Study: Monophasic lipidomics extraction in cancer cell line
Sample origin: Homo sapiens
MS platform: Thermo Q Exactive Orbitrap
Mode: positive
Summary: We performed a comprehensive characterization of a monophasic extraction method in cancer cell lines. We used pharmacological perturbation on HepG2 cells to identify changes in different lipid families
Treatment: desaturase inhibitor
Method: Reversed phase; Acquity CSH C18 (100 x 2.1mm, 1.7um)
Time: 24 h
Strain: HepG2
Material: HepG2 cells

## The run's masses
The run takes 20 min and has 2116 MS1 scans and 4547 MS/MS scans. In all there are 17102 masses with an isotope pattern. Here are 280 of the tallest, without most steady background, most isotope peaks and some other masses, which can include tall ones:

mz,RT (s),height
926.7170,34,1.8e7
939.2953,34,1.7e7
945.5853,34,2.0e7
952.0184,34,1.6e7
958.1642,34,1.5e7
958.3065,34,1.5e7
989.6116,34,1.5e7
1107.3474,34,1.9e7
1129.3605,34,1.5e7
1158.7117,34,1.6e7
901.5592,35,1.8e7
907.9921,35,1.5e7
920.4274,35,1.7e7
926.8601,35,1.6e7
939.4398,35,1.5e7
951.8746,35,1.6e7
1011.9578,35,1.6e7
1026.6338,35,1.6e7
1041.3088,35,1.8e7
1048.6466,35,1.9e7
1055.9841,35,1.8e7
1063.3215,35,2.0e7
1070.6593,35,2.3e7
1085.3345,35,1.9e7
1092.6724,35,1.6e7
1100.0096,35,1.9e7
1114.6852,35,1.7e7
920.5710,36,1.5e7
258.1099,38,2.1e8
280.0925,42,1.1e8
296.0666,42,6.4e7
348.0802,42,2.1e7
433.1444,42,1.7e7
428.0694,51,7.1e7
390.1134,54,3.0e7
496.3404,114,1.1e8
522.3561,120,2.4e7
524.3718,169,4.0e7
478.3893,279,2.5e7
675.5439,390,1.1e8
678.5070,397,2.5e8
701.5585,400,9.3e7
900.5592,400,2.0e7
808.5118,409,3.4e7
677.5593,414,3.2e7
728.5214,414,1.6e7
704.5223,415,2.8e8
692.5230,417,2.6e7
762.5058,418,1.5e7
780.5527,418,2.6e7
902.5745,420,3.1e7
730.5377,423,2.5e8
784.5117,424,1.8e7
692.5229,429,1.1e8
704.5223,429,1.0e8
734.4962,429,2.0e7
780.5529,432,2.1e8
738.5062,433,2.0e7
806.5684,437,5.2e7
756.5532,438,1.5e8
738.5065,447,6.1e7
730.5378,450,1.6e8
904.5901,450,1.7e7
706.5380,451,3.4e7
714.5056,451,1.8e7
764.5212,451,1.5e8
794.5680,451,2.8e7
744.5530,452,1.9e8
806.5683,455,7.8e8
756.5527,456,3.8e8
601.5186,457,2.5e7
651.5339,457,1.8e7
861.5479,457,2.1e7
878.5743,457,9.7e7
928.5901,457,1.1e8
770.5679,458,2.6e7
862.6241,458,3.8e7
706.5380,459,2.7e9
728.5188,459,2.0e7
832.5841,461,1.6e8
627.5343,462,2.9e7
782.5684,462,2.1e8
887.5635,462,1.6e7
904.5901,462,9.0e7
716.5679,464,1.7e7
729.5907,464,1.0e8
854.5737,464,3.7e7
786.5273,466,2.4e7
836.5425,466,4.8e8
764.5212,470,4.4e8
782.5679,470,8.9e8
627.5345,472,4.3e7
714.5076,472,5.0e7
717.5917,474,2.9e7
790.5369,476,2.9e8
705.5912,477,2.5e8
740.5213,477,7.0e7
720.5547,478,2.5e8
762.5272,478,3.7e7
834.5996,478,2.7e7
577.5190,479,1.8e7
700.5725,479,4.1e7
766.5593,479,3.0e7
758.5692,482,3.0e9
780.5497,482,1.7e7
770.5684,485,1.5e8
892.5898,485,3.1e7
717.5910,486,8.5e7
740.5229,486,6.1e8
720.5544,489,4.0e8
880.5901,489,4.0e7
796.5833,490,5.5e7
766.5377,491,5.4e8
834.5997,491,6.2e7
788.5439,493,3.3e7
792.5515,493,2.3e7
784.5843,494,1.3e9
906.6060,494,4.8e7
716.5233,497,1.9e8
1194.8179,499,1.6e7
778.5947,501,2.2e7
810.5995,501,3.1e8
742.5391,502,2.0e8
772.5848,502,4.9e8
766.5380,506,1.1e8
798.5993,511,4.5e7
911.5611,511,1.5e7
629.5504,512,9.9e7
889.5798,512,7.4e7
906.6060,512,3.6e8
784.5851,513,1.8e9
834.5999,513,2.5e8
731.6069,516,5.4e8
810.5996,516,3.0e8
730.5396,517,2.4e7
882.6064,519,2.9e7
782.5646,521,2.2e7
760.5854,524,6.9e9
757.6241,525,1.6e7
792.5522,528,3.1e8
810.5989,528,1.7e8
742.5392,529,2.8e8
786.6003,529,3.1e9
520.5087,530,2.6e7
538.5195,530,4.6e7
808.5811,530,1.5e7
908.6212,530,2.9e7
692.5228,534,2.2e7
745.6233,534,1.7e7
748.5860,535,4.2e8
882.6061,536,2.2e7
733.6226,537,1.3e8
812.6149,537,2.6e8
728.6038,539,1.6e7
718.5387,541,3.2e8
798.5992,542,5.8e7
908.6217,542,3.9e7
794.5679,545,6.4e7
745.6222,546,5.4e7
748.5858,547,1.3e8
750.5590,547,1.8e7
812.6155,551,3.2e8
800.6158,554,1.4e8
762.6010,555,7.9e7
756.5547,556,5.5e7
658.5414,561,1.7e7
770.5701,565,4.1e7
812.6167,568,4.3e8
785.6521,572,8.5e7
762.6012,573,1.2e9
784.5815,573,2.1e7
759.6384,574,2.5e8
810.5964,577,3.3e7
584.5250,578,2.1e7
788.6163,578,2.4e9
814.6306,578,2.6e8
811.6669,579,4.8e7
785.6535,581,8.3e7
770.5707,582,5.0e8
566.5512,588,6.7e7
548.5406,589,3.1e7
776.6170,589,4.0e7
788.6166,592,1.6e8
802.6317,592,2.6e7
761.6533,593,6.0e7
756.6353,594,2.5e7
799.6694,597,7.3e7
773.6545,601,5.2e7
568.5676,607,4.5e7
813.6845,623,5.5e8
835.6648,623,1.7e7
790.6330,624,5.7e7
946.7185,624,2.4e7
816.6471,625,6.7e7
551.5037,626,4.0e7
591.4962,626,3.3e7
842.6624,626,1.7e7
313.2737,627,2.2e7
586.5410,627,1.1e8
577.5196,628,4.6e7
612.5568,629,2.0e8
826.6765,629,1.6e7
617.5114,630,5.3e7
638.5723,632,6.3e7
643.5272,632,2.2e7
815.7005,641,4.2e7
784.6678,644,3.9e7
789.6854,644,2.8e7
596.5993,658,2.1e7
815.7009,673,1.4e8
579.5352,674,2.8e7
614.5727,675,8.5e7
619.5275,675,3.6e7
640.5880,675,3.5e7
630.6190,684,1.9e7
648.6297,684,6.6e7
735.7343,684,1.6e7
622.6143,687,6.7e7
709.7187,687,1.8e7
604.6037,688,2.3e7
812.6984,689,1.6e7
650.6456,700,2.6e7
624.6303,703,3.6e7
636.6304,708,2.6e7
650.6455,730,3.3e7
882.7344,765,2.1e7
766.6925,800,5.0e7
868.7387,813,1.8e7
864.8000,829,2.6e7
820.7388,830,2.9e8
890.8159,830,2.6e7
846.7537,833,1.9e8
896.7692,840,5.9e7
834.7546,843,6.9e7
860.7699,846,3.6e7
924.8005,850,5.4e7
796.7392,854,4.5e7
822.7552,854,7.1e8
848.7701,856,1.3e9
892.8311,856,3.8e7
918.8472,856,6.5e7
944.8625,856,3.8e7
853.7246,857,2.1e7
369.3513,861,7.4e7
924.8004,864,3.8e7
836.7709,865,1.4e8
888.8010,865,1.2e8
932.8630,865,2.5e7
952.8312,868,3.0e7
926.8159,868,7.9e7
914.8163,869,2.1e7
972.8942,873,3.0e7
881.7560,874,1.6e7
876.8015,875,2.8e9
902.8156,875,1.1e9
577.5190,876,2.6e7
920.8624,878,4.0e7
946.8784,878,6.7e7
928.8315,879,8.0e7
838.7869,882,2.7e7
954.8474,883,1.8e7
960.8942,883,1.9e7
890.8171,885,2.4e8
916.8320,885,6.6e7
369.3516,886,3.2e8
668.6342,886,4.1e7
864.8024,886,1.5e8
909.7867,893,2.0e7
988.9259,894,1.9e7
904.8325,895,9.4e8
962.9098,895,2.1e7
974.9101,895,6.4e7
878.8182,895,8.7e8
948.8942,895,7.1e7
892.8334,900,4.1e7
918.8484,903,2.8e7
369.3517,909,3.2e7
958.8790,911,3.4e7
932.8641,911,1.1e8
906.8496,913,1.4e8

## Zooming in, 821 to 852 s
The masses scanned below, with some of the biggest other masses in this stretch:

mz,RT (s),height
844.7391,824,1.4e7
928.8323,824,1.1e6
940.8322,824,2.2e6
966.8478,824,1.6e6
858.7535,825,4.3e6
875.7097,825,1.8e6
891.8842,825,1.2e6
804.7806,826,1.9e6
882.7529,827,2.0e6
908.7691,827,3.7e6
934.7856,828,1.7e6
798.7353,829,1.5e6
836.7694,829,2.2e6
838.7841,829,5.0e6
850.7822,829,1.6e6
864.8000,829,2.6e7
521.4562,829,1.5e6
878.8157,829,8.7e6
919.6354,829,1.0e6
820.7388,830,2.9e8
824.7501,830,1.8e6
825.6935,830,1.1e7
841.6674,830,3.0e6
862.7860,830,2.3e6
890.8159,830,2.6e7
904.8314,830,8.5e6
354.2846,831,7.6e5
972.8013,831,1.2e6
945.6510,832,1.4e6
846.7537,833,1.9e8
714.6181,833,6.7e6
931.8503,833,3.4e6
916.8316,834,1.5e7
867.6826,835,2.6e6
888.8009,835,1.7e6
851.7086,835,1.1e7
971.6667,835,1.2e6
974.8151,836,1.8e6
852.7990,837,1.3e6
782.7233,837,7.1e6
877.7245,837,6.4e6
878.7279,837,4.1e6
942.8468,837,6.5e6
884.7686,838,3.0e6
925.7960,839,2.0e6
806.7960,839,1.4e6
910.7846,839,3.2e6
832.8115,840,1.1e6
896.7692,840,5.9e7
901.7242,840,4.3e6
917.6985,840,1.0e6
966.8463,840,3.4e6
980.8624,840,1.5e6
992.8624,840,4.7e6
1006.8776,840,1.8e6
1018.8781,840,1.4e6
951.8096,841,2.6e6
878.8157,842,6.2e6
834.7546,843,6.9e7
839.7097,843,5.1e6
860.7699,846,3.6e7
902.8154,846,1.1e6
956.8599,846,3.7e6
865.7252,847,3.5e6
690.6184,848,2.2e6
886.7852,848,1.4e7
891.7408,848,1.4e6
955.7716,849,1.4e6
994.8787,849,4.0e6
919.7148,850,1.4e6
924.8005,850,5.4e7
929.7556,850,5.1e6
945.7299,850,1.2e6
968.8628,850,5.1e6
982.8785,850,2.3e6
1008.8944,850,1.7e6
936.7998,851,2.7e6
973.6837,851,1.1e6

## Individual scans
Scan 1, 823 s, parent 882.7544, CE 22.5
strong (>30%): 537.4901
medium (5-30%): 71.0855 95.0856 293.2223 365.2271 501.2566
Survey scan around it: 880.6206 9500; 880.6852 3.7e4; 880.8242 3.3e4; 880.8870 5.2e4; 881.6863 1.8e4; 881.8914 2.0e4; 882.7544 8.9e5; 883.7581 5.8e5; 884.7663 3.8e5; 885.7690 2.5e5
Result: Ion formula C56H100NO6+; adduct and structure open. Estimated probability 0.94. Class: Glycerolipids.
Peaks:
  71.0855 C5H11+
  95.0856 C7H11+
  365.2271 C28H29+

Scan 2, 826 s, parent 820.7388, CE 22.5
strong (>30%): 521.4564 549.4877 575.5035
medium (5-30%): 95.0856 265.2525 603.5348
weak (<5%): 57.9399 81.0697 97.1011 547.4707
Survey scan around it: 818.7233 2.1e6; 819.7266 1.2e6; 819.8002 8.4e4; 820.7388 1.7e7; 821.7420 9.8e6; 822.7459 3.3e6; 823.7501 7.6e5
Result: Lipid: TG 48:2 (C51H94O6, [M+NH4]+). Only the total of carbons and double bonds is known.
Peaks:
  81.0697 C6H9+
  95.0856 C7H11+
  97.1011 C7H13+
  265.2525 C18H33O+
  521.4564 C33H61O4+
  547.4707 C35H63O4+
  549.4877 C35H65O4+
  575.5035 C37H67O4+
  603.5348 C39H71O4+

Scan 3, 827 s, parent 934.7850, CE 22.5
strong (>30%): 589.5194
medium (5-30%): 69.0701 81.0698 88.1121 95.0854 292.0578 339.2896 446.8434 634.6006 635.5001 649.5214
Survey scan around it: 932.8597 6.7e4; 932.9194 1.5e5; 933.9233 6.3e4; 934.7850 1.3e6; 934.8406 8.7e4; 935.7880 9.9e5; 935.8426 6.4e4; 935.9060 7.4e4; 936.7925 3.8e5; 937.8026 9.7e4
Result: Lipid: TG 57:8 (C60H100O6, [M+NH4]+). Sum composition; the individual chains are not resolved.
Peaks:
  69.0701 C5H9+
  81.0698 C6H9+
  88.1121 C5H14N+
  95.0854 C7H11+
  339.2896 C21H39O3+
  589.5194 C38H69O4+
  635.5001 C42H67O4+
  649.5214 C43H69O4+

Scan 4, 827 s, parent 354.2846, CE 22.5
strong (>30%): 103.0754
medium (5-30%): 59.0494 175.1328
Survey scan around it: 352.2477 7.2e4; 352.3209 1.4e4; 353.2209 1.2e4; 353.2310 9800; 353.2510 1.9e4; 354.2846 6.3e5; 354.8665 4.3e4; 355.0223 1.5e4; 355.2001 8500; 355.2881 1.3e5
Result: C17H40NO6+; most likely C17H36O6 as [M+NH4]+. No structure assigned. Estimated probability 0.93. Class: Organooxygen compounds.
Ranked candidates for C17H36O6 [M+NH4]+:
  CCCCOCCOCCOCOCCOCCOCCCC, p=24%
  not listed, p=76%
Peaks:
  59.0494 C3H7O+
  103.0754 C5H11O2+
  175.1328 C9H19O3+

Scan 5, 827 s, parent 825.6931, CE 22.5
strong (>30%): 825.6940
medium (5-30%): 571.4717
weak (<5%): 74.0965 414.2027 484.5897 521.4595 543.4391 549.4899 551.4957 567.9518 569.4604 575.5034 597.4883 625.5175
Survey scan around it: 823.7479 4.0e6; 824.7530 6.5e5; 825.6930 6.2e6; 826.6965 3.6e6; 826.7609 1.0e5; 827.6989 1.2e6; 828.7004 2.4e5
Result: Comes out with scan 2, and together they fit one molecule, C51H94O6, as [M+NH4]+ there and [M+Na]+ here. So this ion is probably C51H94NaO6+.
Peaks:
  549.4899 C35H65O4+
  597.4883 C37H66NaO4+
  625.5175 C39H70NaO4+
  825.6940 C51H94NaO6+ (precursor)

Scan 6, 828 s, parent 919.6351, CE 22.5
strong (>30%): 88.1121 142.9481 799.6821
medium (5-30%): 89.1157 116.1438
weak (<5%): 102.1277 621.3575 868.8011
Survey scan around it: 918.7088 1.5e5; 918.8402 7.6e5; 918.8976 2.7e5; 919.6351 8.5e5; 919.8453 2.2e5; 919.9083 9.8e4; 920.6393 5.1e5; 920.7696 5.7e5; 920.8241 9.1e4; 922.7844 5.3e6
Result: By mass alone: 116.1438 C7H18N+, 88.1121 C5H14N+. Formula: undetermined. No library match.

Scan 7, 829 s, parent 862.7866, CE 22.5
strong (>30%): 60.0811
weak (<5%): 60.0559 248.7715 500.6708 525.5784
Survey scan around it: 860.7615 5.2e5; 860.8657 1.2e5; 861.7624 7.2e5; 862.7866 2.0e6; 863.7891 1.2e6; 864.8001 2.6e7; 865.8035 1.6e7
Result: Ion formula C54H104NO6+; adduct and structure open. Estimated probability 0.94.

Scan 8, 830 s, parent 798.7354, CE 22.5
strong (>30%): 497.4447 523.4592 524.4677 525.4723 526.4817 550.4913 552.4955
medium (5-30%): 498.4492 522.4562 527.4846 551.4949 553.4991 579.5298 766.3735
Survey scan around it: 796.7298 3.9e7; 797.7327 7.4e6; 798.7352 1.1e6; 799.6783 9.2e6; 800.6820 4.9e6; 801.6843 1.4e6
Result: Formula: undetermined. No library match.

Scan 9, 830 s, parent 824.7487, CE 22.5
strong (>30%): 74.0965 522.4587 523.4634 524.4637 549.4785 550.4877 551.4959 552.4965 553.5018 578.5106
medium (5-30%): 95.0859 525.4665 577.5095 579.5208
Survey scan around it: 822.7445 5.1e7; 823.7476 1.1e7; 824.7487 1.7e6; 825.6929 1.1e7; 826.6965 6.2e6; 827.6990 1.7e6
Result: By mass alone: 95.0859 C7H11+, 74.0965 C4H12N+. Formula: undetermined. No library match.

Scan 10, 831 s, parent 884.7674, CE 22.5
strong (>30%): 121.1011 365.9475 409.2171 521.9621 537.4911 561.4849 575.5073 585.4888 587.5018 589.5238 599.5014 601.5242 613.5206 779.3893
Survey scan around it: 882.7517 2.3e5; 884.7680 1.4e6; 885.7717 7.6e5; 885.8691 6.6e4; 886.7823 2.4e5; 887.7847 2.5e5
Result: Ion formula C56H102NO6+; adduct and structure open. Estimated probability 1.00. Class: Glycerolipids.
Peaks:
  121.1011 C9H13+
  537.4911 C37H63NO+•
  561.4849 C36H65O4+
  585.4888 C38H65O4+
  587.5018 C38H67O4+
  599.5014 C39H67O4+
  613.5206 C40H69O4+

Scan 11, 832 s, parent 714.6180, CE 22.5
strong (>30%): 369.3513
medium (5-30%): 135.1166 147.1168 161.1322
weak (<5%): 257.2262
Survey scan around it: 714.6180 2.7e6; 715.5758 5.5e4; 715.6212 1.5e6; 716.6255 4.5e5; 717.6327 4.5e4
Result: Level 3: CE 22:6 | C49H76O2 | [M+NH4]+.
Peaks:
  135.1166 C10H15+
  147.1168 C11H15+
  161.1322 C12H17+
  257.2262 C19H29+
  369.3513 C27H45+

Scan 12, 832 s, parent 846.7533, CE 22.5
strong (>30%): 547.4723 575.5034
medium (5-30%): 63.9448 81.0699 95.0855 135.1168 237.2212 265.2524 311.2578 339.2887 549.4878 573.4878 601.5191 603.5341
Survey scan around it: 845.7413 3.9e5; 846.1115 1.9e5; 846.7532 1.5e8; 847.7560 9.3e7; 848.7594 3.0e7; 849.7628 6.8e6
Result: Lipid: TG 50:3 (C53H96O6, [M+NH4]+).
Peaks:
  81.0699 C6H9+
  95.0855 C7H11+
  135.1168 C10H15+
  237.2212 C16H29O+
  265.2524 C18H33O+
  311.2578 C19H35O3+
  339.2887 C21H39O3+
  547.4723 C35H63O4+
  549.4878 C35H65O4+
  573.4878 C37H65O4+
  575.5034 C37H67O4+
  601.5191 C39H69O4+
  603.5341 C39H71O4+

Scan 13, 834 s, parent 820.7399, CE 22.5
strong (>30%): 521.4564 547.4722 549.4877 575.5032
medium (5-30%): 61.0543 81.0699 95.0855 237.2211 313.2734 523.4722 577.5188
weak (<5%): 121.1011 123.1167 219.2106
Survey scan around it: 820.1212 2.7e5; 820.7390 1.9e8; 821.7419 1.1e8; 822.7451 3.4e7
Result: triacylglycerol; TG 48:2; C51H94O6; [M+NH4]+.
Peaks:
  81.0699 C6H9+
  95.0855 C7H11+
  121.1011 C9H13+
  123.1167 C9H15+
  219.2106 C16H27+
  237.2211 C16H29O+
  313.2734 C19H37O3+
  521.4564 C33H61O4+
  523.4722 C33H63O4+
  547.4722 C35H63O4+
  549.4877 C35H65O4+
  575.5032 C37H67O4+
  577.5188 C37H69O4+

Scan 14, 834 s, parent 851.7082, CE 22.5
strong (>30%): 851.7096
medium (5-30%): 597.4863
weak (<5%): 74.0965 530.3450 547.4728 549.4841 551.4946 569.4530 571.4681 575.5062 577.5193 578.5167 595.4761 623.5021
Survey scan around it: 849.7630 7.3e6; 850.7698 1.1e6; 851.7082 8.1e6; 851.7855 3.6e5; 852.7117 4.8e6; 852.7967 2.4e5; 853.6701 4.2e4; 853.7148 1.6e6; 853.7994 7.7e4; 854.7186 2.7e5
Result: Comes out with scan 12, and together they fit one molecule, C53H96O6, as [M+NH4]+ there and [M+Na]+ here. The ion is then C53H96NaO6+.
Peaks:
  549.4841 C33H66NaO4+
  571.4681 C35H64NaO4+
  575.5062 C37H67O4+
  623.5021 C39H68NaO4+
  851.7096 C53H96NaO6+ (precursor)

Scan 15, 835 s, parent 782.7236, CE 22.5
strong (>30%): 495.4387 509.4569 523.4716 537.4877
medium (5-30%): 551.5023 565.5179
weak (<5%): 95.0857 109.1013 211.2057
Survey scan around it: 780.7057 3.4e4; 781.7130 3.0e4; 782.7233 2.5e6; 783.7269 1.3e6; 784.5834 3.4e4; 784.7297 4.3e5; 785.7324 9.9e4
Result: Lipid: TG 45:0 (C48H92O6, [M+NH4]+).
Peaks:
  95.0857 C7H11+
  109.1013 C8H13+
  211.2057 C14H27O+
  495.4387 C31H59O4+
  509.4569 C32H61O4+
  523.4716 C33H63O4+
  537.4877 C34H65O4+
  551.5023 C35H67O4+
  565.5179 C36H69O4+

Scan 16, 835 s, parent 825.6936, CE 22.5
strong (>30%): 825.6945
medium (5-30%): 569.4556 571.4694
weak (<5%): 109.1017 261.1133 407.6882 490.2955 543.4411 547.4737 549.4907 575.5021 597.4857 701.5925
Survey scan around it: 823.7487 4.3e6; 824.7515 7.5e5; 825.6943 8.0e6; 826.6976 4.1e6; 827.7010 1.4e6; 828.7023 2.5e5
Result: Comes out with scan 2, and together they fit one molecule, C51H94O6, as [M+NH4]+ there and [M+Na]+ here. The ion is then C51H94NaO6+.
Peaks:
  109.1017 C8H13+
  261.1133 C15H17O4+
  547.4737 C35H63O4+
  549.4907 C35H65O4+
  569.4556 C35H62NaO4+
  597.4857 C37H66NaO4+
  825.6945 C51H94NaO6+ (precursor)

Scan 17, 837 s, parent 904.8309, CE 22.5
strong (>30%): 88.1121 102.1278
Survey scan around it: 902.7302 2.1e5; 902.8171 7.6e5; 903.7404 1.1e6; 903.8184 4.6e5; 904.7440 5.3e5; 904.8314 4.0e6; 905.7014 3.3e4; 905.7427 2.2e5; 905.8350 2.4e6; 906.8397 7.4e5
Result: Tentative composition C57H110NO6+. Estimated probability 0.86.

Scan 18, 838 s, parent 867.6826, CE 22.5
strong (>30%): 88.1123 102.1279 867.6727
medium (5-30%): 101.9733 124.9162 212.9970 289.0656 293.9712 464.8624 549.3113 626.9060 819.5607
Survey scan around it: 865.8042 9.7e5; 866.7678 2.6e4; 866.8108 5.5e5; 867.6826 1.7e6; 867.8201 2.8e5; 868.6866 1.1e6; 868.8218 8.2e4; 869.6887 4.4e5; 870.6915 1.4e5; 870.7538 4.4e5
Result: Elutes with scan 12, and the two masses fit one molecule, C53H96O6, as [M+NH4]+ there and [M+K]+ here. The ion is then C53H96KO6+.

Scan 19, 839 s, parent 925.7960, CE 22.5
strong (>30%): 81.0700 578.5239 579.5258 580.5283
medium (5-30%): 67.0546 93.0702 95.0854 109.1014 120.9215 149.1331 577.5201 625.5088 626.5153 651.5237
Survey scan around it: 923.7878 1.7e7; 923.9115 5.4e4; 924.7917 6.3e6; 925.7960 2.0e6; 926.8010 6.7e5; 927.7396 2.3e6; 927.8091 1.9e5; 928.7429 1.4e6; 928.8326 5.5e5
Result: Ion formula C58H105N2O6+; adduct and structure open. This ion alone may not settle the call. Estimated probability 0.92.
Peaks:
  67.0546 C5H7+
  81.0700 C6H9+
  93.0702 C7H9+
  95.0854 C7H11+
  109.1014 C8H13+
  149.1331 C11H17+
  577.5201 C37H69O4+
  579.5258 C39H67N2O+
  580.5283 C36H70NO4+
  625.5088 C40H67NO4+•
  626.5153 C40H68NO4+
  651.5237 C42H69NO4+•

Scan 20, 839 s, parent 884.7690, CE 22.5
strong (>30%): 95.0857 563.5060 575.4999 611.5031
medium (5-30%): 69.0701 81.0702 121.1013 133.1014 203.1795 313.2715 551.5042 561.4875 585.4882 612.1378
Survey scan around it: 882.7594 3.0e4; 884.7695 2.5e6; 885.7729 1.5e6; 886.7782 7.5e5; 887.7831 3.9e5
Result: Ion formula C56H102NO6+; adduct and structure open. Estimated probability 0.98. Class: Glycerolipids.
Peaks:
  69.0701 C5H9+
  81.0702 C6H9+
  95.0857 C7H11+
  121.1013 C9H13+
  133.1014 C10H13+
  203.1795 C15H23+
  551.5042 C35H67O4+
  561.4875 C36H65O4+
  575.4999 C37H67O4+
  585.4882 C38H65O4+
  611.5031 C40H67O4+

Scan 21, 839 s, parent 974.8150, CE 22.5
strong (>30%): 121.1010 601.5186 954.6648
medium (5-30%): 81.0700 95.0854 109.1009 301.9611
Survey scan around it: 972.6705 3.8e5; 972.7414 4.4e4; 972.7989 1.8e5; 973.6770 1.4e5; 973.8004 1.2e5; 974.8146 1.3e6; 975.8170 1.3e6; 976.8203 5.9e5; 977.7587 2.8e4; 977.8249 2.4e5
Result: C63H108NO6+; most likely C63H104O6 as [M+NH4]+. No structure assigned. Estimated probability 0.81. Class: Glycerolipids.
Peaks:
  81.0700 C6H9+
  95.0854 C7H11+
  109.1009 C8H13+
  121.1010 C9H13+
  601.5186 C39H69O4+

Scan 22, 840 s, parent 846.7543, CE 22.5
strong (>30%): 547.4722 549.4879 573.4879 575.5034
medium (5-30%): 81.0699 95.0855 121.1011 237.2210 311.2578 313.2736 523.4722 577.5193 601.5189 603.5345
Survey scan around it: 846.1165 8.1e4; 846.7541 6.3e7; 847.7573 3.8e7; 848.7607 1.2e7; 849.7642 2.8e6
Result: triacylglycerol; TG 50:3; C53H96O6; [M+NH4]+.
Peaks:
  81.0699 C6H9+
  95.0855 C7H11+
  121.1011 C9H13+
  237.2210 C16H29O+
  311.2578 C19H35O3+
  313.2736 C19H37O3+
  523.4722 C33H63O4+
  547.4722 C35H63O4+
  549.4879 C35H65O4+
  573.4879 C37H65O4+
  575.5034 C37H67O4+
  577.5193 C37H69O4+
  601.5189 C39H69O4+
  603.5345 C39H71O4+

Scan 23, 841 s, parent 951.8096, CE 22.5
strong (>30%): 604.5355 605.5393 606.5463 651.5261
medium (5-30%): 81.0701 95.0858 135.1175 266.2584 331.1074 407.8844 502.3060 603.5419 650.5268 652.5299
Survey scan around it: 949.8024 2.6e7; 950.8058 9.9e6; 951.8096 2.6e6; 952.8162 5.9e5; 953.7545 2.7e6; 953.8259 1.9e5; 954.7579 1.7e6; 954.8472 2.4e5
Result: Tentative composition C60H107N2O6+. This ion alone may not settle the call. Estimated probability 0.81.
Peaks:
  81.0701 C6H9+
  95.0858 C7H11+
  135.1175 C10H15+
  605.5393 C41H69N2O+
  606.5463 C38H72NO4+
  650.5268 C43H70O4+•

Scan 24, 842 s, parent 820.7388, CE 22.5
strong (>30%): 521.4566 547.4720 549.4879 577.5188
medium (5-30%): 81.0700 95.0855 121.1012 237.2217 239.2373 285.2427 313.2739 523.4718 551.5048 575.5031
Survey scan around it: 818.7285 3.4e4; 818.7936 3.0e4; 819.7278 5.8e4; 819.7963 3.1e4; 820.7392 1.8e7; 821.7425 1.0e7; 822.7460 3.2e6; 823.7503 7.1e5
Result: triacylglycerol; TG 48:2; C51H94O6; [M+NH4]+.
Peaks:
  81.0700 C6H9+
  95.0855 C7H11+
  121.1012 C9H13+
  237.2217 C16H29O+
  239.2373 C16H31O+
  285.2427 C17H33O3+
  313.2739 C19H37O3+
  521.4566 C33H61O4+
  523.4718 C33H63O4+
  547.4720 C35H63O4+
  549.4879 C35H65O4+
  551.5048 C35H67O4+
  575.5031 C37H67O4+
  577.5188 C37H69O4+

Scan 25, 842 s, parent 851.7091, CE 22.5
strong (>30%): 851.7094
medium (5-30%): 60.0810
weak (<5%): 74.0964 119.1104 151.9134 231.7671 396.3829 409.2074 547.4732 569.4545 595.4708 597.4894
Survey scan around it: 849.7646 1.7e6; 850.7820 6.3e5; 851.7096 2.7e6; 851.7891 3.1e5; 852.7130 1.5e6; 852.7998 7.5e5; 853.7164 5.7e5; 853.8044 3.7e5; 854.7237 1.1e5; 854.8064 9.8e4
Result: Elutes with scan 12, and the two masses fit one molecule, C53H96O6, as [M+NH4]+ there and [M+Na]+ here. The ion is then C53H96NaO6+.

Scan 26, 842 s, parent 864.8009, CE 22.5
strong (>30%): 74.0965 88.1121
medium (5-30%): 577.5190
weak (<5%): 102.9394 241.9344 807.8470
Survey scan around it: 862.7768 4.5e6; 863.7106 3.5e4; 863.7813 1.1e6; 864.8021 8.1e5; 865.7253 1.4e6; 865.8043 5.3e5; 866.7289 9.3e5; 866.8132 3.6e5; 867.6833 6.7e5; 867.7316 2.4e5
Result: Tentative composition C54H106NO6+. Estimated probability 0.79.
Peaks:
  577.5190 C37H69O4+

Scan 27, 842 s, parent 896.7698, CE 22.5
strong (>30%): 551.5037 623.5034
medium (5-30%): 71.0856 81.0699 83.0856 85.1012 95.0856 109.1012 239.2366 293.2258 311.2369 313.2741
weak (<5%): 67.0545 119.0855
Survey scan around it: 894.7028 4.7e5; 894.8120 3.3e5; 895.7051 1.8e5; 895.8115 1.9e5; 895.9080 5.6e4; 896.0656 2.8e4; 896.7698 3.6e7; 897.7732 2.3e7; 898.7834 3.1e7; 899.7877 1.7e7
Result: Lipid: TG 54:6 (C57H98O6, [M+NH4]+).
Peaks:
  67.0545 C5H7+
  71.0856 C5H11+
  81.0699 C6H9+
  83.0856 C6H11+
  85.1012 C6H13+
  95.0856 C7H11+
  109.1012 C8H13+
  119.0855 C9H11+
  239.2366 C16H31O+
  293.2258 C22H29+
  311.2369 C22H31O+
  313.2741 C19H37O3+
  551.5037 C35H67O4+
  623.5034 C41H67O4+

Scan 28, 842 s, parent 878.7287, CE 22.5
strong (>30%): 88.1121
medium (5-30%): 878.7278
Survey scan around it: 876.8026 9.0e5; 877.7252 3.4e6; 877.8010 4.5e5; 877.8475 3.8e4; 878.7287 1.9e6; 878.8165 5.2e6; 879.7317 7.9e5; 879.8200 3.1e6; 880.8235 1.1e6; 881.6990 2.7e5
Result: Tentative composition C55H98NaO6+. What was isolated is the M+1 isotope of that ion. The spectrum may be mixed.

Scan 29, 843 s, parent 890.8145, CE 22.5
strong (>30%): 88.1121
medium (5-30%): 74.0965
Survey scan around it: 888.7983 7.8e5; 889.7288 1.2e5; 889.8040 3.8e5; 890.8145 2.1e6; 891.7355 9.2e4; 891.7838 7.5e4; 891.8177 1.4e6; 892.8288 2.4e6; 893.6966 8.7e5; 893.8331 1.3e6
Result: Tentative composition C56H108NO6+. A better scan would help confirm this. Estimated probability 0.82.

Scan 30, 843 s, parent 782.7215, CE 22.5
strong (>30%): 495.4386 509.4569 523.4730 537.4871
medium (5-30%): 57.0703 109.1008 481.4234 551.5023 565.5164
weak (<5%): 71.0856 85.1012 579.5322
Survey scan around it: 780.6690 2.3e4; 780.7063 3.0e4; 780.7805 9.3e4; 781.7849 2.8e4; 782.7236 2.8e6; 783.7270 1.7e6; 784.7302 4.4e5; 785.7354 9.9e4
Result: [M+NH4]+ of TG 45:0, C48H92O6 (rule-based lipid annotation).
Peaks:
  57.0703 C4H9+
  71.0856 C5H11+
  85.1012 C6H13+
  109.1008 C8H13+
  481.4234 C30H57O4+
  495.4386 C31H59O4+
  509.4569 C32H61O4+
  523.4730 C33H63O4+
  537.4871 C34H65O4+
  551.5023 C35H67O4+
  565.5164 C36H69O4+
  579.5322 C37H71O4+

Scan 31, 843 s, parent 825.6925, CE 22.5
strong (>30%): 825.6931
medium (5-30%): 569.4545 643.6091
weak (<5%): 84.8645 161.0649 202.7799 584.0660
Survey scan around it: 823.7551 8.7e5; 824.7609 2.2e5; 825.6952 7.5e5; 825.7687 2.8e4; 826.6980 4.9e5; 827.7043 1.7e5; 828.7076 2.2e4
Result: This mass peaks at the same time as that of scan 2, and together they fit one molecule, C51H94O6, as [M+NH4]+ there and [M+Na]+ here. The ion is then C51H94NaO6+.

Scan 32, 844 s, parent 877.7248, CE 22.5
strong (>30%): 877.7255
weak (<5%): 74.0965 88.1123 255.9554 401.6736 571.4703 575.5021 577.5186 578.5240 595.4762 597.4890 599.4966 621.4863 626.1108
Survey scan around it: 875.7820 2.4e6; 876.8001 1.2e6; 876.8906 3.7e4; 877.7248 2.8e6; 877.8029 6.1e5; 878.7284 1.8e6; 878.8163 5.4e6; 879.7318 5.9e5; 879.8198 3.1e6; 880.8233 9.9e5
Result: Tentative composition C55H98NaO6+. A better scan would help confirm this.

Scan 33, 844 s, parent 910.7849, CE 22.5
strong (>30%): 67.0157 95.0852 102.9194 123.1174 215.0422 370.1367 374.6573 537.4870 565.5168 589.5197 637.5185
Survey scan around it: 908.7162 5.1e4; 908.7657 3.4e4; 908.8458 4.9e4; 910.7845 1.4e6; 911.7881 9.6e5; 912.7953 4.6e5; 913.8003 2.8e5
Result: Ion formula C58H104NO6+; adduct and structure open. Estimated probability 0.97. Class: Glycerolipids.
Peaks:
  95.0852 C7H11+
  123.1174 C9H15+
  215.0422 C8H9NO6+•
  537.4870 C34H65O4+
  565.5168 C36H69O4+
  589.5197 C38H69O4+
  637.5185 C42H69O4+

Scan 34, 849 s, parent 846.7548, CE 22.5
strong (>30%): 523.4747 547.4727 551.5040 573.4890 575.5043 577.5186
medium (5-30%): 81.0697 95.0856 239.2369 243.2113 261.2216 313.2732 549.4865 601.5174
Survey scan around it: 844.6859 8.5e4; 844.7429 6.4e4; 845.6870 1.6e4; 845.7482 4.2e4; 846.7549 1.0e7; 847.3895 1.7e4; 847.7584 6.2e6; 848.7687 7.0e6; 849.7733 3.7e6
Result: [M+NH4]+ of TG 50:3, C53H96O6 (rule-based lipid annotation).
Peaks:
  81.0697 C6H9+
  95.0856 C7H11+
  239.2369 C16H31O+
  243.2113 C18H27+
  261.2216 C18H29O+
  313.2732 C19H37O3+
  523.4747 C33H63O4+
  547.4727 C35H63O4+
  549.4865 C35H65O4+
  551.5040 C35H67O4+
  573.4890 C37H65O4+
  575.5043 C37H67O4+
  577.5186 C37H69O4+
  601.5174 C39H69O4+

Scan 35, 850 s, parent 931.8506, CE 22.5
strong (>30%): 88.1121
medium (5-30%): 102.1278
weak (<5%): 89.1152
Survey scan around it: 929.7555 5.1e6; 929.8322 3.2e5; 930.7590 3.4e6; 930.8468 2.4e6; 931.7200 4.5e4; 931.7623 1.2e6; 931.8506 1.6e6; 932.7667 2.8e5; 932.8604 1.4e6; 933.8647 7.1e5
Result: By mass alone: 102.1278 C6H16N+, 88.1121 C5H14N+. Formula: undetermined. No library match.

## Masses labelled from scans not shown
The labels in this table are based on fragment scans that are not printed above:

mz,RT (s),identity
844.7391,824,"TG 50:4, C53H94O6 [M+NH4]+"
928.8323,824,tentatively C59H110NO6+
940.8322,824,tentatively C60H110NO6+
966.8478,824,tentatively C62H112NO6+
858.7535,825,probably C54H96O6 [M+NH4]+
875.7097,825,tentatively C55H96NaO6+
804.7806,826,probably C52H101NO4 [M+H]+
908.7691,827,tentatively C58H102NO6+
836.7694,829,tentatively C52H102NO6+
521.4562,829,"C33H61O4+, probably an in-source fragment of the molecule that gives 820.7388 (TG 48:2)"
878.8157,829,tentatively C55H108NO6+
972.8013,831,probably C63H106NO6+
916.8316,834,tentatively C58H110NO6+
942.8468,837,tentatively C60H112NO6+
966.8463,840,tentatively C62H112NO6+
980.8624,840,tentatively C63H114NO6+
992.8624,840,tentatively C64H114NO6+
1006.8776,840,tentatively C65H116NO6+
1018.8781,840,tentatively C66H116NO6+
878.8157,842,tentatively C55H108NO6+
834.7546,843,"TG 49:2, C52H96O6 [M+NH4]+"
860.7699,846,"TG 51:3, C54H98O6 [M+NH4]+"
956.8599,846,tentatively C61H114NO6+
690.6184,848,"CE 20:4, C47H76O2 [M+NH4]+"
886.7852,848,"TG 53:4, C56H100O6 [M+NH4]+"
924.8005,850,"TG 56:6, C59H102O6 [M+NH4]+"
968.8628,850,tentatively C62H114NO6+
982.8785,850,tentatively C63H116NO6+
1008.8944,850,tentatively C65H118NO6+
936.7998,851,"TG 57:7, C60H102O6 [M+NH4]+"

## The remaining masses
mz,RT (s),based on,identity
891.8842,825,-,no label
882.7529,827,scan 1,C56H100NO6+
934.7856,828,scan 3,"TG 57:8, C60H100O6 [M+NH4]+"
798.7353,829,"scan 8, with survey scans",probably an isotope peak of 794.7238
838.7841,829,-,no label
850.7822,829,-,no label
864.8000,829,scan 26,tentatively C54H106NO6+
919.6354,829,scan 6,no label
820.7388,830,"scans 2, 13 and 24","TG 48:2, C51H94O6 [M+NH4]+"
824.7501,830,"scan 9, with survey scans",probably an isotope peak of 820.7388
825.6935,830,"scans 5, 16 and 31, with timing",probably [M+Na]+ of the molecule that gives 820.7388 (TG 48:2)
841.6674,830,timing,probably [M+K]+ of the molecule that gives 820.7388 (TG 48:2)
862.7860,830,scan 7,C54H104NO6+
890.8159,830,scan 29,tentatively C56H108NO6+
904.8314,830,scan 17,tentatively C57H110NO6+
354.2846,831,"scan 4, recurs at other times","probably C17H36O6 [M+NH4]+ (perhaps background, or a peak's tail)"
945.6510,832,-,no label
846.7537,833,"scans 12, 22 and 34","TG 50:3, C53H96O6 [M+NH4]+"
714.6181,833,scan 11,"CE 22:6, C49H76O2 [M+NH4]+"
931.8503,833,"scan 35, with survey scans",probably an isotope peak of 930.8469
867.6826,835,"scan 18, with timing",probably [M+K]+ of the molecule that gives 846.7537 (TG 50:3)
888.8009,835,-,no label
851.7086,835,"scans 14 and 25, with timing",probably [M+Na]+ of the molecule that gives 846.7537 (TG 50:3)
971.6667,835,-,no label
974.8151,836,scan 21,probably C63H104O6 [M+NH4]+
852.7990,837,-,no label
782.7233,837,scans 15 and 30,"TG 45:0, C48H92O6 [M+NH4]+"
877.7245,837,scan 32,tentatively C55H98NaO6+
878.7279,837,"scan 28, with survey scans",probably an isotope peak of 877.7245
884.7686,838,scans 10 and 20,C56H102NO6+
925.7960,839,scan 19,probably C58H105N2O6+
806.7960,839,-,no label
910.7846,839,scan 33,C58H104NO6+
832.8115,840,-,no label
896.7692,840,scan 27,"TG 54:6, C57H98O6 [M+NH4]+"
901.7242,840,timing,probably [M+Na]+ of the molecule that gives 896.7692 (TG 54:6)
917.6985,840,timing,probably [M+K]+ of the molecule that gives 896.7692 (TG 54:6)
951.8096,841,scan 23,tentatively C60H107N2O6+
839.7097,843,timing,probably [M+Na]+ of the molecule that gives 834.7546 (TG 49:2)
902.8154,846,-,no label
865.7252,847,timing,probably [M+Na]+ of the molecule that gives 860.7699 (TG 51:3)
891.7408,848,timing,probably [M+Na]+ of the molecule that gives 886.7852 (TG 53:4)
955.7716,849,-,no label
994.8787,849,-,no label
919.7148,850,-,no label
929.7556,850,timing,probably [M+Na]+ of the molecule that gives 924.8005 (TG 56:6)
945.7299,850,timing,probably [M+K]+ of the molecule that gives 924.8005 (TG 56:6)
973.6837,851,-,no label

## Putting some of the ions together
- At 830 s, 4 masses probably come from one molecule, TG 48:2 (C51H94O6): 820.7388 [M+NH4]+, 825.6935 [M+Na]+, 841.6674 [M+K]+ and 521.4562 fragment.
- At 833 s, 3 masses probably come from one molecule, TG 50:3 (C53H96O6): 846.7537 [M+NH4]+, 851.7086 [M+Na]+ and 867.6826 [M+K]+.
- At 840 s, 3 masses probably come from one molecule, TG 54:6 (C57H98O6): 896.7692 [M+NH4]+, 901.7242 [M+Na]+ and 917.6985 [M+K]+.
- At 843 s, 2 masses probably come from one molecule, TG 49:2 (C52H96O6): 834.7546 [M+NH4]+ and 839.7097 [M+Na]+.
- At 846 s, 2 masses probably come from one molecule, TG 51:3 (C54H98O6): 860.7699 [M+NH4]+ and 865.7252 [M+Na]+.
- At 848 s, 2 masses probably come from one molecule, TG 53:4 (C56H100O6): 886.7852 [M+NH4]+ and 891.7408 [M+Na]+.
- At 850 s, 3 masses probably come from one molecule, TG 56:6 (C59H102O6): 924.8005 [M+NH4]+, 929.7556 [M+Na]+ and 945.7299 [M+K]+.